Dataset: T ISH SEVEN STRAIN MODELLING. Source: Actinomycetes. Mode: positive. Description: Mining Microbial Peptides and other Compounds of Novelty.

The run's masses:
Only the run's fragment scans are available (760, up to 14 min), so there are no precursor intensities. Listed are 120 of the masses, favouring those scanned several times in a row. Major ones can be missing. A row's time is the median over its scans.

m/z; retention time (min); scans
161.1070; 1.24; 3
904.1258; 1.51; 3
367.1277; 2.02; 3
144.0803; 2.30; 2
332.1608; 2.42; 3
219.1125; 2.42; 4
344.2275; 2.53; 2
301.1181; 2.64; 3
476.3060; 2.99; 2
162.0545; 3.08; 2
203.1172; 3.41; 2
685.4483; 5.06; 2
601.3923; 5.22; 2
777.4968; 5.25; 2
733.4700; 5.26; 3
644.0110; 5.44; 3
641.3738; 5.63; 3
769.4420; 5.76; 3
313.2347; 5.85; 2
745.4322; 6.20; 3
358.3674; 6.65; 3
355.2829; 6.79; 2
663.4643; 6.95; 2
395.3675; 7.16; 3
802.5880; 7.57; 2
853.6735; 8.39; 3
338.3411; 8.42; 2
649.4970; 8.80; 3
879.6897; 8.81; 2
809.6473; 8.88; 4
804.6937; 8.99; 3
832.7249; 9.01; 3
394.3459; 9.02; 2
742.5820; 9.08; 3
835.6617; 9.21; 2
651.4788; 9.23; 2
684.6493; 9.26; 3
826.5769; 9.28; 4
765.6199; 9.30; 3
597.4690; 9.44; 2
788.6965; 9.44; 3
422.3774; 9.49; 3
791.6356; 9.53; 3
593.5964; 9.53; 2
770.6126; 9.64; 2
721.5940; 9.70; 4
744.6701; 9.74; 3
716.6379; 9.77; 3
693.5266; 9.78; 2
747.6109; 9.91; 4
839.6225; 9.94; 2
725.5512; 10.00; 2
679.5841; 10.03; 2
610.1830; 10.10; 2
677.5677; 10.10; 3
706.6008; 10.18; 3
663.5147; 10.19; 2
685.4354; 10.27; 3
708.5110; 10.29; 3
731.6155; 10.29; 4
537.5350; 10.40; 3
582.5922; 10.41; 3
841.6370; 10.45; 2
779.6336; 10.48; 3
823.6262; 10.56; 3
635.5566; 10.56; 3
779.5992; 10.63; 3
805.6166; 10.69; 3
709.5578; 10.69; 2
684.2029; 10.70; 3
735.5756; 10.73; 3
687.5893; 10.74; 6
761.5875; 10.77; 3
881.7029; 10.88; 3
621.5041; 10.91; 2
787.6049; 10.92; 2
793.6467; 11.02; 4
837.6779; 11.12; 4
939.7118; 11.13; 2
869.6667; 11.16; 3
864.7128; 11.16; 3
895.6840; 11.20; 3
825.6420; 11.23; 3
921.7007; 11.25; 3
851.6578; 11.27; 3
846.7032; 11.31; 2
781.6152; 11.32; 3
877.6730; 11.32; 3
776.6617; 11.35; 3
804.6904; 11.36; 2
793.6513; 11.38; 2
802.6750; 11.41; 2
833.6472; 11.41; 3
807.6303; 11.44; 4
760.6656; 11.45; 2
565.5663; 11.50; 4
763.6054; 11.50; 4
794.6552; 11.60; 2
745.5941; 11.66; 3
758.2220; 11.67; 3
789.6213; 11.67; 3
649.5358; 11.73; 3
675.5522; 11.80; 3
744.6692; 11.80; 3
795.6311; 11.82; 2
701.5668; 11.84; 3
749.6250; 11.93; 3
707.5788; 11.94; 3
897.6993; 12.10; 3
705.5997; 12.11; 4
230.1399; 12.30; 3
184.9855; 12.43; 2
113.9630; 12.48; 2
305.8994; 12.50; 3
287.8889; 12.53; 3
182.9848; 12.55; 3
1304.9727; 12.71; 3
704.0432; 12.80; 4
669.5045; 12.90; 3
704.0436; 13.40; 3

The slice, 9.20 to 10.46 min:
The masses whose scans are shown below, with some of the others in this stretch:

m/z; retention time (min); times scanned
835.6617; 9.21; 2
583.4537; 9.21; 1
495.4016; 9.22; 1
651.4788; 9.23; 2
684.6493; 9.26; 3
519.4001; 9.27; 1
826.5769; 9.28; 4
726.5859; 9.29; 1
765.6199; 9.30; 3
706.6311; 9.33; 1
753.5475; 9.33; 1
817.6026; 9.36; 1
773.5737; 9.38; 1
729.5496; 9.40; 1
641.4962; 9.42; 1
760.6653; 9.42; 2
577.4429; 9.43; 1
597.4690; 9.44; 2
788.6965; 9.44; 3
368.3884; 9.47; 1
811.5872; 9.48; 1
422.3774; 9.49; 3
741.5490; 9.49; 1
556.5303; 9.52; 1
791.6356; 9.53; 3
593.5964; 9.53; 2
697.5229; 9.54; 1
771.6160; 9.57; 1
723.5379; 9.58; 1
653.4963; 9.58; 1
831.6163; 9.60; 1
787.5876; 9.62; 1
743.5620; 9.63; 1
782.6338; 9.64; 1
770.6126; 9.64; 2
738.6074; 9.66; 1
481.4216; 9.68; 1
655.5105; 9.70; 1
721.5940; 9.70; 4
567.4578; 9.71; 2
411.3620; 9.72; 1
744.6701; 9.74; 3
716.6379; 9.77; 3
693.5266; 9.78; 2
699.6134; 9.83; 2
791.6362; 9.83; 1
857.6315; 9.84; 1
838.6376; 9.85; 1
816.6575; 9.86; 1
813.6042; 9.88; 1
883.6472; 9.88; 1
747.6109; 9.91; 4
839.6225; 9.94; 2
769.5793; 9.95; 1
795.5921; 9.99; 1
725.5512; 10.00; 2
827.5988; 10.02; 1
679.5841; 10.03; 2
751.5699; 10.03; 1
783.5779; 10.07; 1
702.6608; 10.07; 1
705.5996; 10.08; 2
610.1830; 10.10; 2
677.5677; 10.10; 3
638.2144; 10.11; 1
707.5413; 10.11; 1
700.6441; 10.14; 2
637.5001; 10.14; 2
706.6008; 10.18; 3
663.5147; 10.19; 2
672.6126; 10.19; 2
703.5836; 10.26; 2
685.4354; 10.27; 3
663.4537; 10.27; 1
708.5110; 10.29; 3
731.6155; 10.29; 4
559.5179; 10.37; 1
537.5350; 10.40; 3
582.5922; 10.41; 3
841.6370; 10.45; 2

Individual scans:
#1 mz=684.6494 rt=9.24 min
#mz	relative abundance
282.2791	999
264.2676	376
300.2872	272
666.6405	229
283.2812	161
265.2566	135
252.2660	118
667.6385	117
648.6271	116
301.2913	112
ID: Tentatively the lipid Cer 42:0;O4 (C42H85NO5, [M+H]+). Estimated probability 0.52.
Annotated peaks: 252.2660 C17H34N+ | 264.2676 C18H34N+ | 282.2791 C18H36NO+ | 300.2872 C18H38NO2+ | 648.6271 C42H82NO3+ (2 H2O lost) | 666.6405 C42H84NO4+ (H2O lost)

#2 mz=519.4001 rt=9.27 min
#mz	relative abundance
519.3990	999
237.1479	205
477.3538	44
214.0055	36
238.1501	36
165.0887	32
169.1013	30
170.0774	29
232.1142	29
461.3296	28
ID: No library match. No confident formula. Mass differences fit C3H6 to 477.3538. Low-mass fragments fit 169.1013 C13H13+.

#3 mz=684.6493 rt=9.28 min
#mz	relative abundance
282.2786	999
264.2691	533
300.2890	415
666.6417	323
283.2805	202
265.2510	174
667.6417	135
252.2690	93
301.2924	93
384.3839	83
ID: Tentatively the lipid Cer 42:0;O4 (C42H85NO5, [M+H]+). Estimated probability 0.53.
Annotated peaks: 252.2690 C17H34N+ | 264.2691 C18H34N+ | 265.2510 C18H33O+ | 282.2786 C18H36NO+ | 300.2890 C18H38NO2+ | 384.3839 C24H50NO2+ | 666.6417 C42H84NO4+ (H2O lost)

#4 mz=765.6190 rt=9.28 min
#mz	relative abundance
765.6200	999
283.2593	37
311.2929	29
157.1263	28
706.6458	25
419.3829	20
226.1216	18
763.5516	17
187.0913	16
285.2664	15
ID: Ion formula probably C44H86NaO8+. This ion alone may not settle the call.

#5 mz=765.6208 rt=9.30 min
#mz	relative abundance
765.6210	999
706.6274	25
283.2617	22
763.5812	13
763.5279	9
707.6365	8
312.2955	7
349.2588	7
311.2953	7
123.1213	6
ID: Ion formula probably C44H86NaO8+. This ion alone may not settle the call.

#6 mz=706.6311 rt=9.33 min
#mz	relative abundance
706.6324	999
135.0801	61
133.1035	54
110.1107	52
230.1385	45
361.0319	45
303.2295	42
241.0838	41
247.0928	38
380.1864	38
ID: Appears at about the same time as scan 1, and the two masses fit one molecule, C42H85NO5, as [M+H]+ there and [M+Na]+ here. That would make the ion C42H85NNaO5+.

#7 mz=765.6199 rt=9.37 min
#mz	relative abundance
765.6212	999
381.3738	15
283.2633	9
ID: Likely CCCCCCCCCCCCCCCCCC(=O)OCCOCCOCCOCCOCCOC(=O)CCCCCCCCCCCCCCC or a close isomer (C44H86O8, [M+Na]+). This ion alone may not settle the call. Estimated probability 0.73.
Annotated peaks: 283.2633 C18H35O2+ | 381.3738 C25H49O2+ | 765.6212 C44H86NaO8+ (precursor)

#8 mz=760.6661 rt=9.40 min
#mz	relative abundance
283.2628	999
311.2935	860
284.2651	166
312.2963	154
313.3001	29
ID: Likely CCCCCCCCCCCCCCCCCC(=O)OCCOCCOCCOCCOCCOC(=O)CCCCCCCCCCCCCCC or a close isomer (C44H86O8, [M+NH4]+). Estimated probability 0.78.
Annotated peaks: 283.2628 C18H35O2+ | 311.2935 C20H39O2+

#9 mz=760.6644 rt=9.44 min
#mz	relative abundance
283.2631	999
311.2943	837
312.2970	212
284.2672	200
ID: Likely CCCCCCCCCCCCCCCCCC(=O)OCCOCCOCCOCCOCCOC(=O)CCCCCCCCCCCCCCC or a close isomer (C44H86O8, [M+NH4]+). Estimated probability 0.78. Class: Glycerolipids.
Annotated peaks: 283.2631 C18H35O2+ | 311.2943 C20H39O2+

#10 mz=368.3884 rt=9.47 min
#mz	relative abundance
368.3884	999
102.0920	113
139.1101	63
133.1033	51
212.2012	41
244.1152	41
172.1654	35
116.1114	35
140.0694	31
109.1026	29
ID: Ion formula probably C24H50NO+.

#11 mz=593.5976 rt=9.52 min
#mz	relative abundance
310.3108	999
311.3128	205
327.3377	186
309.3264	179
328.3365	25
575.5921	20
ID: Ion formula probably C38H77N2O2+. This spectrum alone may not be enough to confirm it. Estimated probability 0.63.
Annotated peaks: 309.3264 C20H41N2+ | 310.3108 C20H40NO+ | 327.3377 C20H43N2O+
Chance of each structure for C38H76N2O2 [M+H]+: CCCCCCCCCCCCCCCCCC(=O)NCCNC(=O)CCCCCCCCCCCCCCCCC (0.39) | none of these (0.61)

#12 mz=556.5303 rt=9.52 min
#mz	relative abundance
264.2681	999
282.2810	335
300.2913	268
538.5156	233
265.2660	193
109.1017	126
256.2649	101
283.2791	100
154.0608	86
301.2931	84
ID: Probably Cer 34:0;O3, C34H69NO4, as [M+H]+. Estimated probability 0.79.
Annotated peaks: 109.1017 C8H13+ | 256.2649 C16H34NO+ | 264.2681 C18H34N+ | 300.2913 C18H38NO2+ | 538.5156 C34H68NO3+ (H2O lost)

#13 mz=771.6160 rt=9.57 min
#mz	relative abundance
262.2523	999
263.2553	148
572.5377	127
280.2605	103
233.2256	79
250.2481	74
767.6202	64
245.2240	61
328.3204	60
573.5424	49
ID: Tentatively the lipid HexCer 38:2;O3 (C44H83NO9, [M+H]+). The selected precursor is its M+1 isotope peak. Estimated probability 0.69.

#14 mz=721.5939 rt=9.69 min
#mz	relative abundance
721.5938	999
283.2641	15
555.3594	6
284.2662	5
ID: C42H82NaO7+; most likely C42H82O7 as [M+Na]+. No structure assigned. Estimated probability 0.85.
Annotated peaks: 283.2641 C18H35O2+ | 721.5938 C42H82NaO7+ (precursor)
Chance of each structure for C42H82O7 [M+Na]+: CCCCCCCCCCCCCCCCCC(=O)OCCOCCOCCOCCOC(=O)CCCCCCCCCCCCCCC (0.48) | none of these (0.52)

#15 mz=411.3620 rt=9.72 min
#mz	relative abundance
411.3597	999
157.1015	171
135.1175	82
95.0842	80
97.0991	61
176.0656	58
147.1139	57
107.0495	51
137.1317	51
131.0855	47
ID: Ion formula probably C29H47O+.

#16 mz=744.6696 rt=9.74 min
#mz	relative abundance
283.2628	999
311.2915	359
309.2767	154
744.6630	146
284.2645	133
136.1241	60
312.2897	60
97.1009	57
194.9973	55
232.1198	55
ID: Ion formula probably C44H90NO7+. Estimated probability 0.58.
Annotated peaks: 97.1009 C7H13+ | 283.2628 C18H35O2+ | 309.2767 C20H37O2+ | 311.2915 C20H39O2+ | 312.2897 C19H38NO2+ | 744.6630 C44H90NO7+ (precursor)
Chance of each structure for C44H86O7 [M+NH4]+: CCCCCCCCCCCCCCCCCC(=O)OCCOCCOCCOCCOC(=O)CCCCCCCCCCCCCCCCC (0.22) | none of these (0.78)

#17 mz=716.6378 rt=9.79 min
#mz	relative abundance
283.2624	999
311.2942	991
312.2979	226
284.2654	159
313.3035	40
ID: Appears at about the same time as scan 14, and the two masses fit one molecule, C42H82O7, as [M+Na]+ there and [M+NH4]+ here. Likely CCCCCCCCCCCCCCCCCC(=O)OCCOCCOCCOCCOC(=O)CCCCCCCCCCCCCCC or a close isomer (C42H82O7, [M+NH4]+). Estimated probability 0.79.
Annotated peaks: 283.2624 C18H35O2+ | 311.2942 C20H39O2+

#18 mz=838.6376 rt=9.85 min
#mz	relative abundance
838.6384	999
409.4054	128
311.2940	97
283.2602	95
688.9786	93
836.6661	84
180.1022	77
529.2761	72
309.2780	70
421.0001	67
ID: Ion formula probably C46H89NNaO10+. This ion alone may not settle the call.

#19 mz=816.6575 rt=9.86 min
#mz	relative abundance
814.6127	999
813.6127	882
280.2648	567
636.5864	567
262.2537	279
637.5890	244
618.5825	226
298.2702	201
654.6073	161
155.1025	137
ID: Ion formula probably C46H90NO10+.

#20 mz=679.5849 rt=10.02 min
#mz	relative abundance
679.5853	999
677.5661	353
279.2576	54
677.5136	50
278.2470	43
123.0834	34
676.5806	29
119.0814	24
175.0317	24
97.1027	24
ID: Ion formula probably C42H79O6+. A better scan would help confirm this.

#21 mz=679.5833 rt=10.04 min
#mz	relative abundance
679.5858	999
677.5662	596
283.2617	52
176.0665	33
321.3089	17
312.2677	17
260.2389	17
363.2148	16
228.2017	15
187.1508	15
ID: Ion formula probably C42H79O6+. A better scan would help confirm this.

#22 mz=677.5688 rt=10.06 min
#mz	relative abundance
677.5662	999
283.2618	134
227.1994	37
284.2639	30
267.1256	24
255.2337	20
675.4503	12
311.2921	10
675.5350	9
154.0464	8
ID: Ion formula probably C42H77O6+. Estimated probability 0.55.
Annotated peaks: 227.1994 C14H27O2+ | 283.2618 C18H35O2+ | 311.2921 C20H39O2+ | 677.5662 C42H77O6+ (precursor)

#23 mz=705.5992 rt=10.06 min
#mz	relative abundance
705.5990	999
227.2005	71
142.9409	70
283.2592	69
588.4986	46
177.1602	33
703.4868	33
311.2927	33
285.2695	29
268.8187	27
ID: Ion formula probably C42H82NaO6+. This ion alone may not settle the call.

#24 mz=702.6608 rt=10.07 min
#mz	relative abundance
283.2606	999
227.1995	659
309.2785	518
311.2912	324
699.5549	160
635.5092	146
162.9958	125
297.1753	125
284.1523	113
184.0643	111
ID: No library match. Candidate ion formulas, none certain: C42H88NO6+, score 0.46.

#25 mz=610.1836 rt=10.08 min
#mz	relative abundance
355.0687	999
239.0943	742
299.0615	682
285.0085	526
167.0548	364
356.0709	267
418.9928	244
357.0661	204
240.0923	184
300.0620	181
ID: Reads as siloxane background ion. A better scan would help confirm this. Estimated probability 0.93.

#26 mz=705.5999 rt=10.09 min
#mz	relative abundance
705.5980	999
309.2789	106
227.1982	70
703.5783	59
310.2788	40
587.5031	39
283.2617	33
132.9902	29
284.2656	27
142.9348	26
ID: Ion formula probably C42H82NaO6+. This ion alone may not settle the call.

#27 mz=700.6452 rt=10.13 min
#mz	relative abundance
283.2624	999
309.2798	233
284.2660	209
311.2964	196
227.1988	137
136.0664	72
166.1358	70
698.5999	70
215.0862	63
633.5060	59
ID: Ion formula probably C42H86NO6+. Estimated probability 0.57.
Annotated peaks: 227.1988 C14H27O2+ | 283.2624 C18H35O2+ | 309.2798 C20H37O2+

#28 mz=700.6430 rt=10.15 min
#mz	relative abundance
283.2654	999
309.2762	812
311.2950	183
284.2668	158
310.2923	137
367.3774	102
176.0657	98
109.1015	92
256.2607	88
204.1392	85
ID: Ion formula probably C42H86NO6+.

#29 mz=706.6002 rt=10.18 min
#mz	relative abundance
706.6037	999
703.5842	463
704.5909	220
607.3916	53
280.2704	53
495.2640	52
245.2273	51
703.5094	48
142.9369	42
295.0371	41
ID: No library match. No confident formula.

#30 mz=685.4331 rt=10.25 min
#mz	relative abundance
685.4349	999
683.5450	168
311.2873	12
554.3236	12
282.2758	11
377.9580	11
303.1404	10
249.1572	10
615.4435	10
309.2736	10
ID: Composition C42H63NaO4P+; not identified further. This ion alone may not settle the call.

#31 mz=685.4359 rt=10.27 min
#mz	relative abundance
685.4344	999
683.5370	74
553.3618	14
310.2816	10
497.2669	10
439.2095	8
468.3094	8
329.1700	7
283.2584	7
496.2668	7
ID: Composition C42H63NaO4P+; not identified further. This ion alone may not settle the call.

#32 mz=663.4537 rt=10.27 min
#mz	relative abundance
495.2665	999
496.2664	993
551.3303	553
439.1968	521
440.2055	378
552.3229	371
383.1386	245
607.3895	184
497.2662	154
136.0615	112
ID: [M+H]+ of C42H63O4P, probably Tris(2,4-di-tert-butylphenyl)phosphate, CC(C)(C)c1ccc(OP(=O)(Oc2ccc(C(C)(C)C)cc2C(C)(C)C)Oc2ccc(C(C)(C)C)cc2C(C)(C)C)c(C(C)(C)C)c1. Some main peaks are unassigned, so the spectrum may be mixed.

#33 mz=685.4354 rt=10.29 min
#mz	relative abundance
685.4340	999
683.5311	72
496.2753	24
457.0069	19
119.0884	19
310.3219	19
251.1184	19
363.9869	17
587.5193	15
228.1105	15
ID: Comes out with scan 32, and the two masses fit one molecule, C42H63O4P, as [M+H]+ there and [M+Na]+ here. So this ion is probably C42H63NaO4P+.

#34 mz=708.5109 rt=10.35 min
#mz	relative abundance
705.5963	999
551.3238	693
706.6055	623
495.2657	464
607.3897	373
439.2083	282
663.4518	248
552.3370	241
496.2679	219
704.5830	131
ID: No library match. No confident formula. Mass differences fit C2H7N to 663.4518.

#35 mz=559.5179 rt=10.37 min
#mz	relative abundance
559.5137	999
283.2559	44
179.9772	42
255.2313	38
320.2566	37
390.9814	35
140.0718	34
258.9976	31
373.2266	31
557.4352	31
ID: Composition C34H68N2NaO2+; not identified further. This ion alone may not settle the call.

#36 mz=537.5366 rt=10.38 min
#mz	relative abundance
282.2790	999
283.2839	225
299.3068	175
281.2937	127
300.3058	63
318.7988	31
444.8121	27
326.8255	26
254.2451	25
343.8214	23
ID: [M+H]+ of C34H68N2O2; a weak lead is N-[2-(hexadecanoylamino)ethyl]hexadecanamide, CCCCCCCCCCCCCCCC(=O)NCCNC(=O)CCCCCCCCCCCCCCC or something close to it. Estimated probability 0.65.
Annotated peaks: 281.2937 C18H37N2+ | 282.2790 C18H36NO+ | 299.3068 C18H39N2O+

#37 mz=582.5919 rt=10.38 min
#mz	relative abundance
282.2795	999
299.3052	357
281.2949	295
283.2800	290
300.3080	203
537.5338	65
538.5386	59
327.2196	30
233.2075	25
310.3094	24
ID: [M+NH4]+ of C36H72N2O2; a weak lead is N-[2-(hexadecanoylamino)ethyl]octadecanamide, CCCCCCCCCCCCCCCCCC(=O)NCCNC(=O)CCCCCCCCCCCCCCC or something close to it. Estimated probability 0.70.
Annotated peaks: 281.2949 C18H37N2+ | 282.2795 C18H36NO+ | 299.3052 C18H39N2O+ | 537.5338 C34H69N2O2+ (C2H7N lost)

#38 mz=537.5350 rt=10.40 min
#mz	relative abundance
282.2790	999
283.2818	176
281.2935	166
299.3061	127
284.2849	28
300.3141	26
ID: [M+H]+ of C34H68N2O2; a weak lead is N-[2-(hexadecanoylamino)ethyl]hexadecanamide, CCCCCCCCCCCCCCCC(=O)NCCNC(=O)CCCCCCCCCCCCCCC or something close to it. Estimated probability 0.68.
Annotated peaks: 281.2935 C18H37N2+ | 282.2790 C18H36NO+ | 299.3061 C18H39N2O+

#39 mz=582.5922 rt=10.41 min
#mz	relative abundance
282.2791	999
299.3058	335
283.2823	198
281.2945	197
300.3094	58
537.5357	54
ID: Likely N-[2-(hexadecanoylamino)ethyl]octadecanamide, CCCCCCCCCCCCCCCCCC(=O)NCCNC(=O)CCCCCCCCCCCCCCC or a close isomer (C36H72N2O2, [M+NH4]+). Estimated probability 0.71.
Annotated peaks: 281.2945 C18H37N2+ | 282.2791 C18H36NO+ | 299.3058 C18H39N2O+ | 537.5357 C34H69N2O2+ (C2H7N lost)

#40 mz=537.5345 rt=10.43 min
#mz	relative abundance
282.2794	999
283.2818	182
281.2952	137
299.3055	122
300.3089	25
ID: [M+H]+ of C34H68N2O2; a weak lead is N-[2-(hexadecanoylamino)ethyl]hexadecanamide, CCCCCCCCCCCCCCCC(=O)NCCNC(=O)CCCCCCCCCCCCCCC or something close to it. Estimated probability 0.68.
Annotated peaks: 281.2952 C18H37N2+ | 282.2794 C18H36NO+ | 299.3055 C18H39N2O+

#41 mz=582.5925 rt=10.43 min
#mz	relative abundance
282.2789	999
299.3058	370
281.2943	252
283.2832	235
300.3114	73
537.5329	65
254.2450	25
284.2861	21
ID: Likely N-[2-(hexadecanoylamino)ethyl]octadecanamide, CCCCCCCCCCCCCCCCCC(=O)NCCNC(=O)CCCCCCCCCCCCCCC or a close isomer (C36H72N2O2, [M+NH4]+). Estimated probability 0.71.
Annotated peaks: 281.2943 C18H37N2+ | 282.2789 C18H36NO+ | 299.3058 C18H39N2O+ | 537.5329 C34H69N2O2+ (C2H7N lost)

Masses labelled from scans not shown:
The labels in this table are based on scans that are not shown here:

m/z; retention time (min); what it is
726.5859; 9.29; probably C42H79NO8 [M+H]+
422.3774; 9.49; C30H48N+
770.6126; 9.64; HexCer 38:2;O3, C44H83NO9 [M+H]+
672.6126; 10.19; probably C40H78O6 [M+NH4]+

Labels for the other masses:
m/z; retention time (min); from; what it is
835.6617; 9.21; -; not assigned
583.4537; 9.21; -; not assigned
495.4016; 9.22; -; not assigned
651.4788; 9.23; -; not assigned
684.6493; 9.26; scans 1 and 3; tentatively Cer 42:0;O4, C42H85NO5 [M+H]+
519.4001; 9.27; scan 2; not assigned
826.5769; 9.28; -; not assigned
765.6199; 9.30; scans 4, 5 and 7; likely CCCCCCCCCCCCCCCCCC(=O)OCCOCCOCCOCCOCCOC(=O)CCCCCCCCCCCCCCC or an isomer, C44H86O8 [M+Na]+, usually a lab contaminant
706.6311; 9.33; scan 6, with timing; probably [M+Na]+ of the molecule that gives 684.6493 (tentatively Cer 42:0;O4)
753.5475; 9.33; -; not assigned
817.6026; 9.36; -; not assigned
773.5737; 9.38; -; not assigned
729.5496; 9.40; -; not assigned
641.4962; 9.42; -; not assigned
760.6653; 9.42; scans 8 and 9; likely CCCCCCCCCCCCCCCCCC(=O)OCCOCCOCCOCCOCCOC(=O)CCCCCCCCCCCCCCC or an isomer, C44H86O8 [M+NH4]+, usually a lab contaminant
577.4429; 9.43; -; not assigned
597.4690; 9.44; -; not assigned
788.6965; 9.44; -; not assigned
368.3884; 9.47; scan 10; tentatively C24H50NO+
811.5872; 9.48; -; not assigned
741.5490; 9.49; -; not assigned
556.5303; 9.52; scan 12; likely Cer 34:0;O3, C34H69NO4 [M+H]+
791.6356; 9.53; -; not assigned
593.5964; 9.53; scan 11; tentatively C38H77N2O2+
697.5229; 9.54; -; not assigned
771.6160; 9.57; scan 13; perhaps an isotope peak of C44H84NO9+
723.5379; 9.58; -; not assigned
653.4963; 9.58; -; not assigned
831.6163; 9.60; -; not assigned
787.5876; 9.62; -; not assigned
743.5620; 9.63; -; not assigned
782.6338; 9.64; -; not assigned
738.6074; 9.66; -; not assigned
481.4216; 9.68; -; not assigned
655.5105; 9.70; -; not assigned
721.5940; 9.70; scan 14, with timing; probably [M+Na]+ of the molecule that gives 716.6379 (C42H82O7), usually a lab contaminant
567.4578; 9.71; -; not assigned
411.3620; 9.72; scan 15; tentatively C29H47O+
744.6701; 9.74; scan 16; tentatively C44H90NO7+
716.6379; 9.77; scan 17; likely CCCCCCCCCCCCCCCCCC(=O)OCCOCCOCCOCCOC(=O)CCCCCCCCCCCCCCC or an isomer, C42H82O7 [M+NH4]+, usually a lab contaminant
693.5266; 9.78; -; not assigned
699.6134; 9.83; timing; probably [M+H]+ of the molecule that gives 716.6379 (C42H82O7), usually a lab contaminant
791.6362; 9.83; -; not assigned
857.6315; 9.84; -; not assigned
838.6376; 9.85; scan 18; tentatively C46H89NNaO10+
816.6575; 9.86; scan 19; tentatively C46H90NO10+
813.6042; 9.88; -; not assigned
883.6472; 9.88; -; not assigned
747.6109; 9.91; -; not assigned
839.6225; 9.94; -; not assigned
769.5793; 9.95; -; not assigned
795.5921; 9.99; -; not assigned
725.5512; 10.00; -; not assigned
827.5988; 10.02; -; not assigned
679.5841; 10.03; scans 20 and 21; tentatively C42H79O6+
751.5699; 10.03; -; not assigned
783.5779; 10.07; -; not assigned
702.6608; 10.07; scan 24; not assigned
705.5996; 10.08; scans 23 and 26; tentatively C42H82NaO6+
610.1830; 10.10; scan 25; probably a siloxane background ion
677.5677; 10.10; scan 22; tentatively C42H77O6+
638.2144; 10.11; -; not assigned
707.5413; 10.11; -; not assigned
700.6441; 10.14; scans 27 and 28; tentatively C42H86NO6+
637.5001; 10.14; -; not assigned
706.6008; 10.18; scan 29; not assigned
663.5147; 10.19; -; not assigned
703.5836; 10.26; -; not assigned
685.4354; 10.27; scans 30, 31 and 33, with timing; probably [M+Na]+ of the molecule that gives 663.4537 (likely Tris(2,4-di-tert-butylphenyl)phosphate), usually a lab contaminant
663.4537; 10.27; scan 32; likely Tris(2,4-di-tert-butylphenyl)phosphate, C42H63O4P [M+H]+ (the spectrum may be mixed), usually a lab contaminant
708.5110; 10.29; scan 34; not assigned
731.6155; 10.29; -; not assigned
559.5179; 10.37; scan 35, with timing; probably [M+Na]+ of the molecule that gives 537.5350 (tentatively N-[2-(hexadecanoylamino)ethyl]hexadecanamide or an isomer), usually a lab contaminant
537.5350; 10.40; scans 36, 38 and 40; tentatively N-[2-(hexadecanoylamino)ethyl]hexadecanamide or an isomer, C34H68N2O2 [M+H]+, usually a lab contaminant
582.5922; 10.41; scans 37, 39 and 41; likely N-[2-(hexadecanoylamino)ethyl]octadecanamide or an isomer, C36H72N2O2 [M+NH4]+, usually a lab contaminant
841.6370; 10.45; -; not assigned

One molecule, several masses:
- At 9.26 min, 2 masses probably come from one molecule, tentatively Cer 42:0;O4 (C42H85NO5): 684.6493 [M+H]+ and 706.6311 [M+Na]+.
- At 9.77 min, 3 masses probably come from one molecule, likely CCCCCCCCCCCCCCCCCC(=O)OCCOCCOCCOCCOC(=O)CCCCCCCCCCCCCCC or an isomer (C42H82O7), usually a lab contaminant: 716.6379 [M+NH4]+, 699.6134 [M+H]+ and 721.5940 [M+Na]+.
- At 10.27 min, 2 masses probably come from one molecule, likely Tris(2,4-di-tert-butylphenyl)phosphate (C42H63O4P), usually a lab contaminant: 663.4537 [M+H]+ and 685.4354 [M+Na]+.
- At 10.40 min, 2 masses probably come from one molecule, tentatively N-[2-(hexadecanoylamino)ethyl]hexadecanamide or an isomer (C34H68N2O2), usually a lab contaminant: 537.5350 [M+H]+ and 559.5179 [M+Na]+.